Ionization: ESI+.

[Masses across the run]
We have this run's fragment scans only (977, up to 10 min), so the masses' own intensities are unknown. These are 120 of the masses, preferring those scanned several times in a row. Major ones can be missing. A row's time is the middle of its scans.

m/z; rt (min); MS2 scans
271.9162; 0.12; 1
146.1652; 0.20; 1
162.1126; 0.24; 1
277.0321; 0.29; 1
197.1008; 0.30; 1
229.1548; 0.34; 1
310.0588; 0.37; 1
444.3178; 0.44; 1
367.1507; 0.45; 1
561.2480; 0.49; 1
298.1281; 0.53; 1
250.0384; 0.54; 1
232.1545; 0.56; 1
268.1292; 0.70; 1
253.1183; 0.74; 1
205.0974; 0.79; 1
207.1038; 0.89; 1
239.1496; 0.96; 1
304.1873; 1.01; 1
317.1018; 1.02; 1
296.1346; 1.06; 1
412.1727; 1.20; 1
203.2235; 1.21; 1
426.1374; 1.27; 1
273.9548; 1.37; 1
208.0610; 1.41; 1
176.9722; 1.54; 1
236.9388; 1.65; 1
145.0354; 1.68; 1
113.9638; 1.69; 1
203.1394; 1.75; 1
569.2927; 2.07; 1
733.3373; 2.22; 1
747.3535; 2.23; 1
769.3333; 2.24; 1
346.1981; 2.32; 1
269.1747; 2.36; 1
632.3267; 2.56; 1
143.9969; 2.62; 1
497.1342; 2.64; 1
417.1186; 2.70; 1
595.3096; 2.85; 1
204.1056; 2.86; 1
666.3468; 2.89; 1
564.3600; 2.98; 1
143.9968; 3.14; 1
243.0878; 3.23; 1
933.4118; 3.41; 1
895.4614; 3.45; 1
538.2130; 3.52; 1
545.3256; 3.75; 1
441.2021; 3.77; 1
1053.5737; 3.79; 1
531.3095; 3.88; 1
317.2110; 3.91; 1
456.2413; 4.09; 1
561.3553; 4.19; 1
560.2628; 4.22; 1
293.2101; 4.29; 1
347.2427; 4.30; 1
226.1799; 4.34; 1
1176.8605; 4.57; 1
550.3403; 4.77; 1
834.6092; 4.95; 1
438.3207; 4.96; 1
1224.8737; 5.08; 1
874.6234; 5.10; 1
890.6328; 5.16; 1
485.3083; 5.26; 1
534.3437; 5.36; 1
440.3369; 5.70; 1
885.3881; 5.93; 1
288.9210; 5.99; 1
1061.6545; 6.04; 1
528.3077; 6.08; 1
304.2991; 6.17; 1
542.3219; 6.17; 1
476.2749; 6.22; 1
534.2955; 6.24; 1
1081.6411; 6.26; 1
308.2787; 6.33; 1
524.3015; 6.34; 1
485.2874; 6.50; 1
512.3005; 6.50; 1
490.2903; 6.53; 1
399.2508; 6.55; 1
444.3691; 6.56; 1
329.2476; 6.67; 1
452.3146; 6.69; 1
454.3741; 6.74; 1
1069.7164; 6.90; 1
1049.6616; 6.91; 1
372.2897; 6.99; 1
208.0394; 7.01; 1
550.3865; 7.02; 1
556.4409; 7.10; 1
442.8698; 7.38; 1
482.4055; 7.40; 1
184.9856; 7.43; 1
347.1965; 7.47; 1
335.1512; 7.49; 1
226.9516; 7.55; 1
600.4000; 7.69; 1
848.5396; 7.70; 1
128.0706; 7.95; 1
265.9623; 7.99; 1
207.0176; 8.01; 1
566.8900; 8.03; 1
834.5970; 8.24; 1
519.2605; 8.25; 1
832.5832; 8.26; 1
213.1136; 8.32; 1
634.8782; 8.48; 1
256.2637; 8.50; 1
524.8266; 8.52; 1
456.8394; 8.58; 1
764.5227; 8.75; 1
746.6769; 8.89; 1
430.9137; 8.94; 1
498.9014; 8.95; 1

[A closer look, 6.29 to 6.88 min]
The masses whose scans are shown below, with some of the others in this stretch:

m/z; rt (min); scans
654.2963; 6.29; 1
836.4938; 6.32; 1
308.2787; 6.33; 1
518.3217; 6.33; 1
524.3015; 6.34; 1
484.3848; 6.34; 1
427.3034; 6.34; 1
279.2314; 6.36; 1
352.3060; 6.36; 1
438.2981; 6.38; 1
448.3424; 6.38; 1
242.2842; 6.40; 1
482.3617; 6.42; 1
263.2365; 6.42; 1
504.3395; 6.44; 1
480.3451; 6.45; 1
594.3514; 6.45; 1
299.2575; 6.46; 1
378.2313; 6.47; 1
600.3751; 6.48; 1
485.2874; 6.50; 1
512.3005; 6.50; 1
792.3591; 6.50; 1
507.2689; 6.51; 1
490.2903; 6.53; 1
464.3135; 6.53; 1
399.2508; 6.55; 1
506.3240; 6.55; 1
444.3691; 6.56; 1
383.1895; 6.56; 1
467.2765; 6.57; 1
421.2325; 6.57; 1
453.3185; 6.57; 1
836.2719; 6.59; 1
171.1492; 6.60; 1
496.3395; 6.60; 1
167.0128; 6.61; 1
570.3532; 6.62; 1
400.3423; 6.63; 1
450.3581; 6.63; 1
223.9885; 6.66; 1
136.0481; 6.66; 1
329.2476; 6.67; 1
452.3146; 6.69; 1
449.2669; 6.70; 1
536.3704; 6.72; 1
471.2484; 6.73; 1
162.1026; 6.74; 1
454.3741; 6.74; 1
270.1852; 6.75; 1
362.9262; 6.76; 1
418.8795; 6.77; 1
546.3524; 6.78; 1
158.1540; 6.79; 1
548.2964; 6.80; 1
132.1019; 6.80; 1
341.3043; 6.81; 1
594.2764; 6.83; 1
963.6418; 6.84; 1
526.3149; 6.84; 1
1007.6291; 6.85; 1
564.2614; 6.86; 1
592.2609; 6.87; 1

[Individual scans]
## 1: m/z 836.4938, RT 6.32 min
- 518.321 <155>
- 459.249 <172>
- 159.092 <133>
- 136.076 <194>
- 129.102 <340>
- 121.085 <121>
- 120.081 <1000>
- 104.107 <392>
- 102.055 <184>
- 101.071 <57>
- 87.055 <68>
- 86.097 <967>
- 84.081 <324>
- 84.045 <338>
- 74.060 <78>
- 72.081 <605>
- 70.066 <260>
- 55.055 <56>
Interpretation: Low-mass fragments fit 159.092 C10H11N2+, 136.076 C8H10NO+, 129.102 C6H13N2O+, 120.081 C8H10N+, 104.107 C5H14NO+, 102.055 C4H8NO2+, 101.071 C4H9N2O+, 87.055 C3H7N2O+, 86.097 C5H12N+, 84.081 C5H10N+, 84.045 C4H6NO+, 74.060 C3H8NO+, 72.081 C4H10N+, 70.066 C4H8N+, 55.055 C4H7+. Formula: undetermined. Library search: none.

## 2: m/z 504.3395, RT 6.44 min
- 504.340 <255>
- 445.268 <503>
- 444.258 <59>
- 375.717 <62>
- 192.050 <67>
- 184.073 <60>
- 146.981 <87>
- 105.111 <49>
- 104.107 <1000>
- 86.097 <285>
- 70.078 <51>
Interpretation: A weak lead: LPC O-16:0, C24H52NO6P, [M+Na]+. (p = 0.57).
Annotated peaks: 86.097: C5H12N+ | 104.107: C5H14NO+ | 146.981: C2H5NaO4P+ | 445.268: C21H43NaO6P+ | 504.340: C24H52NNaO6P+ (precursor)

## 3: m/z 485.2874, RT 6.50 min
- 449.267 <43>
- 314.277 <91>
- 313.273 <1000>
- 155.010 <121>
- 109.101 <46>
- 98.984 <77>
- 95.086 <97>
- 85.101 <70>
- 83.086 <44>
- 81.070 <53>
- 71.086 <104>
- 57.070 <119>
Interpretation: C22H45O9P, [M+H]+: LPG 16:0 or an isomer (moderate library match).
Annotated peaks: 109.101: C8H13+ | 155.010: C3H8O5P+ | 313.273: C19H37O3+ | 449.267: C22H42O7P+

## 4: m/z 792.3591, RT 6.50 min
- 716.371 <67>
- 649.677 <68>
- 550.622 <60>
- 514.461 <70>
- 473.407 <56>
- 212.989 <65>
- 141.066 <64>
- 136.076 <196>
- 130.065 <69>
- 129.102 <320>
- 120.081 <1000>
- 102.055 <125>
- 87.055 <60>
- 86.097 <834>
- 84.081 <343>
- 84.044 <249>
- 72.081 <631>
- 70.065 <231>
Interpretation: Low-mass fragments fit 141.066 C6H9N2O2+, 136.076 C8H10NO+, 130.065 C9H8N+, 129.102 C6H13N2O+, 120.081 C8H10N+, 102.055 C4H8NO2+, 87.055 C3H7N2O+, 86.097 C5H12N+, 84.081 C5H10N+, 84.044 C4H6NO+, 72.081 C4H10N+, 70.065 C4H8N+. Formula: undetermined. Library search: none.

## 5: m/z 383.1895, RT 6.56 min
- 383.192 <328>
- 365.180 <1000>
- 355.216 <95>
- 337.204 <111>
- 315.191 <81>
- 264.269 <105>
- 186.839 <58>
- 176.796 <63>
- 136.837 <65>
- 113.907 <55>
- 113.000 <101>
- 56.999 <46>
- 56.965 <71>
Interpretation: Precursor loses H2O to 365.180. Tentative formulas, best first: C15H28N4NaO6+ 0.31. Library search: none.

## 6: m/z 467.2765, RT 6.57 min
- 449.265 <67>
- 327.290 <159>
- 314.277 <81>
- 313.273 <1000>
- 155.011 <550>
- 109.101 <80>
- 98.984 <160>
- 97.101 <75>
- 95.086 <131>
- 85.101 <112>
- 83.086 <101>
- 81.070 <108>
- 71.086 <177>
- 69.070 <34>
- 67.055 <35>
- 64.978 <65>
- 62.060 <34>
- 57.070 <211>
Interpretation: Elutes with scan 3, and the two masses fit one molecule, C22H45O9P, as [M+H]+ there and [M+H-H2O]+ here. So this ion is probably C22H44O8P+.
Annotated peaks: 57.070: C4H9+ | 71.086: C5H11+ | 81.070: C6H9+ | 83.086: C6H11+ | 85.101: C6H13+ | 95.086: C7H11+ | 97.101: C7H13+ | 98.984: H4O4P+ | 109.101: C8H13+ | 155.011: C3H8O5P+ | 313.273: C19H37O3+ | 327.290: C20H39O3+ | 449.265: C22H42O7P+

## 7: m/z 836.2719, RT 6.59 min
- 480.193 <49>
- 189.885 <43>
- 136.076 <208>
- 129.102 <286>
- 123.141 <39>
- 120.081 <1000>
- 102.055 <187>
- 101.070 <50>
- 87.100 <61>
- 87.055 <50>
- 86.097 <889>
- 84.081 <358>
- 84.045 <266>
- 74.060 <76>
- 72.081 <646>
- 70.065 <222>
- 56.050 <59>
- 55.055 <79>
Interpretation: Low-mass fragments fit 129.102 C6H13N2O+, 120.081 C8H10N+, 102.055 C4H8NO2+, 86.097 C5H12N+, 84.081 C5H10N+, 84.045 C4H6NO+, 74.060 C3H8NO+, 72.081 C4H10N+, 70.065 C4H8N+, 56.050 C3H6N+, 55.055 C4H7+. Formula: undetermined. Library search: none.

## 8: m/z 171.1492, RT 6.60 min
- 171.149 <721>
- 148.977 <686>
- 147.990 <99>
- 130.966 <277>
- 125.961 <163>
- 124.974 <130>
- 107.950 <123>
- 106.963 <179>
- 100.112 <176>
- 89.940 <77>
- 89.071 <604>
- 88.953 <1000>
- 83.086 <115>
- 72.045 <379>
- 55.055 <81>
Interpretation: Likely formula C9H18N2O ([M+H]+, ion C9H19N2O+). Much of the strong signal is not assigned to this ion.

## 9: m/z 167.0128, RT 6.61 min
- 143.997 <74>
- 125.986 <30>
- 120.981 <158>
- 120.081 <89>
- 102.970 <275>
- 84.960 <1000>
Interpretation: Likely inorganic or metal-containing ion. (p = 0.80)

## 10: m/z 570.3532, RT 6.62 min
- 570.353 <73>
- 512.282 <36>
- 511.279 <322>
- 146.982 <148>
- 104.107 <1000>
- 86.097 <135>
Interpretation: A weak lead: LPC 20:2, C28H54NO7P, [M+Na]+. (p = 0.54).
Annotated peaks: 86.097: C5H12N+ | 104.107: C5H14NO+ | 146.982: C2H5NaO4P+ | 511.279: C25H45NaO7P+ | 570.353: C28H54NNaO7P+ (precursor)

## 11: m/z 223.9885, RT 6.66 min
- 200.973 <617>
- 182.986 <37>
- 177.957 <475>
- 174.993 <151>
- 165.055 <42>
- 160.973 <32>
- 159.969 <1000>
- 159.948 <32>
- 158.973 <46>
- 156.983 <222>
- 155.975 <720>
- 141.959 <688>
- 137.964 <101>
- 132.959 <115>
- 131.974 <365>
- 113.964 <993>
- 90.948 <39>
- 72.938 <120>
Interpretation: Likely inorganic or metal-containing ion. (p = 0.80)

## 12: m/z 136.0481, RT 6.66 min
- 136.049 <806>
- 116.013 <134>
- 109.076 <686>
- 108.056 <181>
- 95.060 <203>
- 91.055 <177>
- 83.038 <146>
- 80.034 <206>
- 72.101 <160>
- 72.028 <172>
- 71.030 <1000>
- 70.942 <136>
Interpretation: Tentative composition C4H7N3NaO+. Another ion of the same compound would help confirm this.

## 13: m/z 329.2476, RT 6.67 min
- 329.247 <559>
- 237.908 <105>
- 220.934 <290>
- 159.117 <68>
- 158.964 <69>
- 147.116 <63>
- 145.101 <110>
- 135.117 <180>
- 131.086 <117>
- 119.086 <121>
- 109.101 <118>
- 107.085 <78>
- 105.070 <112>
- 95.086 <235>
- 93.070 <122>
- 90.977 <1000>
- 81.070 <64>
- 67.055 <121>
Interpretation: Ion formula C22H33O2+; adduct and structure open.

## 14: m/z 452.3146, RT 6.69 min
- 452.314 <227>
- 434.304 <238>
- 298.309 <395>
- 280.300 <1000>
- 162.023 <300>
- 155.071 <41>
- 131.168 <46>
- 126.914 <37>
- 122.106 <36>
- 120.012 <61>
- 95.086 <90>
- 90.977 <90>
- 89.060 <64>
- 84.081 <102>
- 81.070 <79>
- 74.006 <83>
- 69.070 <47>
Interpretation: A weak lead: LPE O-17:1, C22H46NO6P, [M+H]+. (p = 0.64).
Annotated peaks: 69.070: C5H9+ | 81.070: C6H9+ | 84.081: C5H10N+ | 95.086: C7H11+ | 155.071: C8H11O3+ | 280.300: C19H38N+ | 298.309: C19H40NO+ | 434.304: C22H45NO5P+ | 452.314: C22H47NO6P+ (precursor)

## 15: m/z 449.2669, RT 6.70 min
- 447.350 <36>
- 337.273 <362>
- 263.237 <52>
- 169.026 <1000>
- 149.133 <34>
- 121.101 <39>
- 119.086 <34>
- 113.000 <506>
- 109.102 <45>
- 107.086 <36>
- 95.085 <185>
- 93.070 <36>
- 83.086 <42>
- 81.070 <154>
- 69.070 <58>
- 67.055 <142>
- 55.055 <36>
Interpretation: Tentatively CCCCCC=CCC=CCCCCCCCC(=O)OCC(O)COP(=O)(O)OC or a related isomer (C22H41O7P, [M+H]+). (p = 0.53).
Annotated peaks: 67.055: C5H7+ | 69.070: C5H9+ | 81.070: C6H9+ | 83.086: C6H11+ | 95.085: C7H11+ | 109.102: C8H13+ | 113.000: CH6O4P+ | 169.026: C4H10O5P+ | 263.237: C18H31O+ | 337.273: C21H37O3+

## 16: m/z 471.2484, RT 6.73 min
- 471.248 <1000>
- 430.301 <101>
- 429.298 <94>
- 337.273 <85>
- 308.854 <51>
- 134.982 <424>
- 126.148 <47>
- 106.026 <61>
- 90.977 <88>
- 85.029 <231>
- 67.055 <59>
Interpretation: Comes out with scan 15, and together they fit one molecule, C22H41O7P, as [M+H]+ there and [M+Na]+ here. Tentatively CCCCCC=CCC=CCCCCCCCC(=O)OCC(O)COP(=O)(O)OC or a related isomer (C22H41O7P, [M+Na]+). (p = 0.51). Likely class: Glycerophospholipids. A better scan would help confirm this.
Annotated peaks: 67.055: C5H7+ | 85.029: C4H5O2+ | 134.982: CH5NaO4P+ | 471.248: C22H41NaO7P+ (precursor)

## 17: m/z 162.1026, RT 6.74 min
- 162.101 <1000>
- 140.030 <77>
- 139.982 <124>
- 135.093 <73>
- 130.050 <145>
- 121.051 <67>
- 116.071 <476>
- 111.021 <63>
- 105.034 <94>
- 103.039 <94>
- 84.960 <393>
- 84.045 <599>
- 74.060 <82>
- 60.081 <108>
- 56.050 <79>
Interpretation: Precursor loses HCN to 135.093. Low-mass fragments fit 60.081 C3H10N+, 56.050 C3H6N+. Formula: undetermined. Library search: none.

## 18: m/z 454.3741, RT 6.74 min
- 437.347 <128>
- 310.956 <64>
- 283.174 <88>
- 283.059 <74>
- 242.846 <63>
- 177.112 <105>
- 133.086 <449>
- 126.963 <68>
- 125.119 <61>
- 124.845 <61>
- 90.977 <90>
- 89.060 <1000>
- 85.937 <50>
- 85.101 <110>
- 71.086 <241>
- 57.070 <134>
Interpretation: Tentatively CCCCCCCCCCCOCCOCCOCCOCCOCCOCCO or a related isomer (C23H48O7, [M+NH4]+). (p = 0.65). Likely class: Organooxygen compounds.
Annotated peaks: 57.070: C4H9+ | 71.086: C5H11+ | 85.101: C6H13+ | 89.060: C4H9O2+ | 133.086: C6H13O3+ | 177.112: C8H17O4+ | 283.174: C12H27O7+ | 437.347: C23H49O7+

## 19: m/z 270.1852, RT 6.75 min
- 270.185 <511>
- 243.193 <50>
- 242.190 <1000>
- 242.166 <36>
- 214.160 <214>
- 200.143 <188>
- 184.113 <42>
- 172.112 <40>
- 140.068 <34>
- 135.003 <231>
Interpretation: Likely formula C18H23NO ([M+H]+, ion C18H24NO+). (p = 0.79).
Annotated peaks: 184.113: C13H14N+ | 200.143: C14H18N+ | 214.160: C15H20N+ | 242.190: C17H24N+ | 270.185: C18H24NO+ (precursor)

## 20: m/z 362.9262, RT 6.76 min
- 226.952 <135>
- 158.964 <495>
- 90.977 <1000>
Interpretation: Likely salt cluster ion. (p = 0.94)

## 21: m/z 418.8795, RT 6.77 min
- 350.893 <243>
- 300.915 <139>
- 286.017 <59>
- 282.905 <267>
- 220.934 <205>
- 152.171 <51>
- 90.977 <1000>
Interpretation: Likely inorganic or metal-containing ion. (p = 0.80)

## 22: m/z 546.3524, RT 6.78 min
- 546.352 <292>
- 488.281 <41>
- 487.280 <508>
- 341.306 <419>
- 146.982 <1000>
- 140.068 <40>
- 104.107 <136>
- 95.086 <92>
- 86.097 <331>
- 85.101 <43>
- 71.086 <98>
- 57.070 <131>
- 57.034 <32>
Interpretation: Likely formula C26H54NO7P ([M+Na]+, ion C26H54NNaO7P+). (p = 1.00).
Annotated peaks: 57.070: C4H9+ | 71.086: C5H11+ | 85.101: C6H13+ | 86.097: C5H12N+ | 95.086: C7H11+ | 104.107: C5H14NO+ | 146.982: C2H5NaO4P+ | 341.306: C21H41O3+ | 487.280: C23H45NaO7P+ | 546.352: C26H54NNaO7P+ (precursor)

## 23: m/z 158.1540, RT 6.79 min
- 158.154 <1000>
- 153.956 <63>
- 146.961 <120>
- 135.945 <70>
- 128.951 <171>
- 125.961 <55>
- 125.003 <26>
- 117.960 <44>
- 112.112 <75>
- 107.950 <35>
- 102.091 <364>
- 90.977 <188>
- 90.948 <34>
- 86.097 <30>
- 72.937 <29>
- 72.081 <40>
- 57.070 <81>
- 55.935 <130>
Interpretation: Likely formula C9H19NO ([M+H]+, ion C9H20NO+).

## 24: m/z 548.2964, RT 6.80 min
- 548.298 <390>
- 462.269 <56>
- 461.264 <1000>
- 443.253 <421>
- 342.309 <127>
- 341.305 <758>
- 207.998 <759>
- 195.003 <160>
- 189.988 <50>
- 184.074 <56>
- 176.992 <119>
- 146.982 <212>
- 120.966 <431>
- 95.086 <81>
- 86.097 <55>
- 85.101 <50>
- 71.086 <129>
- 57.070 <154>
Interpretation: A weak lead: LPS 18:0, C24H48NO9P, [M+Na]+. (p = 0.67).
Annotated peaks: 57.070: C4H9+ | 71.086: C5H11+ | 85.101: C6H13+ | 86.097: C5H12N+ | 95.086: C7H11+ | 146.982: C2H5NaO4P+ | 176.992: C3H7NaO5P+ | 189.988: C3H6NNaO5P+ | 195.003: C3H9NaO6P+ | 207.998: C3H8NNaO6P+ | 341.305: C21H41O3+ | 443.253: C21H41NaO6P+ | 548.298: C24H48NNaO9P+ (precursor)

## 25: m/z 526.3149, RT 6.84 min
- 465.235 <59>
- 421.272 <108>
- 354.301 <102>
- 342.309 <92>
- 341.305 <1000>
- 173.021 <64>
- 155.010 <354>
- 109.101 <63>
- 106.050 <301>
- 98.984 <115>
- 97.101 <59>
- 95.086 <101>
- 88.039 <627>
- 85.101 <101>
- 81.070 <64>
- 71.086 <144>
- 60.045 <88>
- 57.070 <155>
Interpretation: Appears at about the same time as scan 24, and together they fit one molecule, C24H48NO9P, as [M+Na]+ there and [M+H]+ here. A weak lead: LPS 18:0, C24H48NO9P, [M+H]+. (p = 0.70).
Annotated peaks: 57.070: C4H9+ | 60.045: C2H6NO+ | 71.086: C5H11+ | 81.070: C6H9+ | 85.101: C6H13+ | 88.039: C3H6NO2+ | 95.086: C7H11+ | 97.101: C7H13+ | 98.984: H4O4P+ | 106.050: C3H8NO3+ | 109.101: C8H13+ | 155.010: C3H8O5P+ | 173.021: C3H10O6P+ | 341.305: C21H41O3+ | 354.301: C21H40NO3+ | 421.272: C21H42O6P+

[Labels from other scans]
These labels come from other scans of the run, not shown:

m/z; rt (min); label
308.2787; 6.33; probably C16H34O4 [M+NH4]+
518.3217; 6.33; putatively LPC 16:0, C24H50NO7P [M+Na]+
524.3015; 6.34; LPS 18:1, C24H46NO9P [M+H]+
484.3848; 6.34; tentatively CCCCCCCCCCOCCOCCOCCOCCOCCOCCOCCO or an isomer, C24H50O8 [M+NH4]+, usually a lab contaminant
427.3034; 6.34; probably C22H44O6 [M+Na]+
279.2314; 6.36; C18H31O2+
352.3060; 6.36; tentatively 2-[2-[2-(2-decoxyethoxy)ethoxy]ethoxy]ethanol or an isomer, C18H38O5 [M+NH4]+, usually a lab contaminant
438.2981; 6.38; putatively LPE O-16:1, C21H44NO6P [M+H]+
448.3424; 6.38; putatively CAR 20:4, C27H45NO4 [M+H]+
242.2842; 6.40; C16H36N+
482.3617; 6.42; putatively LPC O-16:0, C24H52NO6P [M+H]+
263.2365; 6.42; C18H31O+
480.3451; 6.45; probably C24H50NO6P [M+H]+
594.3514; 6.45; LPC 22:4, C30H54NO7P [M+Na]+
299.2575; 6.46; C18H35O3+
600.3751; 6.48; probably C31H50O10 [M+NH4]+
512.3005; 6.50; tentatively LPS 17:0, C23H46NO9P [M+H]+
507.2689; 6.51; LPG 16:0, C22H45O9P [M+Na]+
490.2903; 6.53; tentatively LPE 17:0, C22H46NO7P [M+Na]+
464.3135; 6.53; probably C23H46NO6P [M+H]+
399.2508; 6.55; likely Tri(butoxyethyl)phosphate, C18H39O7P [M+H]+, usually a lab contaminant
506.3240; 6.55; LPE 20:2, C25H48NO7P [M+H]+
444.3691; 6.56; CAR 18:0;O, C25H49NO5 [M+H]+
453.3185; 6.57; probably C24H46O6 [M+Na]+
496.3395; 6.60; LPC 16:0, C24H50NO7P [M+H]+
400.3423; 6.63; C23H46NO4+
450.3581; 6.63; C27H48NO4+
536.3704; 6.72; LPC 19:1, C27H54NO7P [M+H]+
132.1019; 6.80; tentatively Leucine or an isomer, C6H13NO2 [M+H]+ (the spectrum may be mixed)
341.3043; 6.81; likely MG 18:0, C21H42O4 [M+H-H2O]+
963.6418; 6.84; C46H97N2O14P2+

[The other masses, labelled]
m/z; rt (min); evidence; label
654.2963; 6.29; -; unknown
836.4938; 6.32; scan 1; unknown
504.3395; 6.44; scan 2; tentatively LPC O-16:0, C24H52NO6P [M+Na]+
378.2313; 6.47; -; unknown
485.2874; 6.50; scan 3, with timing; probably [M+H]+ of the molecule that gives 507.2689 (LPG 16:0)
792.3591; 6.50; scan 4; unknown
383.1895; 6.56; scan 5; unknown
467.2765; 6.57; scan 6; tentatively C22H44O8P+
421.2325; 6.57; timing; probably [M+Na]+ of the molecule that gives 399.2508 (likely Tri(butoxyethyl)phosphate), usually a lab contaminant
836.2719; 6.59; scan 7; unknown
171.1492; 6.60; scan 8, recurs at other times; probably C9H18N2O [M+H]+ (the spectrum may be mixed) (perhaps background, or a peak's tail)
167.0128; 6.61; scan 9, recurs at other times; probably an inorganic or metal-containing ion (perhaps background, or a peak's tail)
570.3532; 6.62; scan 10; tentatively LPC 20:2, C28H54NO7P [M+Na]+
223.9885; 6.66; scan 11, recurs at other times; probably an inorganic or metal-containing ion (perhaps background, or a peak's tail)
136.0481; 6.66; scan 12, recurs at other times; tentatively C4H7N3NaO+ (perhaps background, or a peak's tail)
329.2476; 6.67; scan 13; probably C22H33O2+
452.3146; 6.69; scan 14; tentatively LPE O-17:1, C22H46NO6P [M+H]+
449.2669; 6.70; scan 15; tentatively CCCCCC=CCC=CCCCCCCCC(=O)OCC(O)COP(=O)(O)OC or an isomer, C22H41O7P [M+H]+
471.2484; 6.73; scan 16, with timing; probably [M+Na]+ of the molecule that gives 449.2669 (tentatively CCCCCC=CCC=CCCCCCCCC(=O)OCC(O)COP(=O)(O)OC or an isomer)
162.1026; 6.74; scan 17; unknown
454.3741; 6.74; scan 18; tentatively CCCCCCCCCCCOCCOCCOCCOCCOCCOCCO or an isomer, C23H48O7 [M+NH4]+, usually a lab contaminant
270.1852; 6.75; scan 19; probably C18H23NO [M+H]+
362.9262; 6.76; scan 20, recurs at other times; probably a salt cluster ion (perhaps background, or a peak's tail)
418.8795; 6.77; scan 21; probably an inorganic or metal-containing ion
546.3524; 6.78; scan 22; probably C26H54NO7P [M+Na]+
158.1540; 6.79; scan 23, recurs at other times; probably C9H19NO [M+H]+ (perhaps background, or a peak's tail)
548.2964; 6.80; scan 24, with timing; probably [M+Na]+ of the molecule that gives 526.3149 (tentatively LPS 18:0)
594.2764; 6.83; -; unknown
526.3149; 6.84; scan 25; tentatively LPS 18:0, C24H48NO9P [M+H]+
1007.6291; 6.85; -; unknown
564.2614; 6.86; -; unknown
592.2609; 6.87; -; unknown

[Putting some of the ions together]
- At 6.51 min, 2 masses probably come from one molecule, LPG 16:0 (C22H45O9P): 507.2689 [M+Na]+ and 485.2874 [M+H]+.
- At 6.55 min, 2 masses probably come from one molecule, likely Tri(butoxyethyl)phosphate (C18H39O7P), usually a lab contaminant: 399.2508 [M+H]+ and 421.2325 [M+Na]+.
- At 6.70 min, 2 masses probably come from one molecule, tentatively CCCCCC=CCC=CCCCCCCCC(=O)OCC(O)COP(=O)(O)OC or an isomer (C22H41O7P): 449.2669 [M+H]+ and 471.2484 [M+Na]+.
- At 6.84 min, 2 masses probably come from one molecule, tentatively LPS 18:0 (C24H48NO9P): 526.3149 [M+H]+ and 548.2964 [M+Na]+.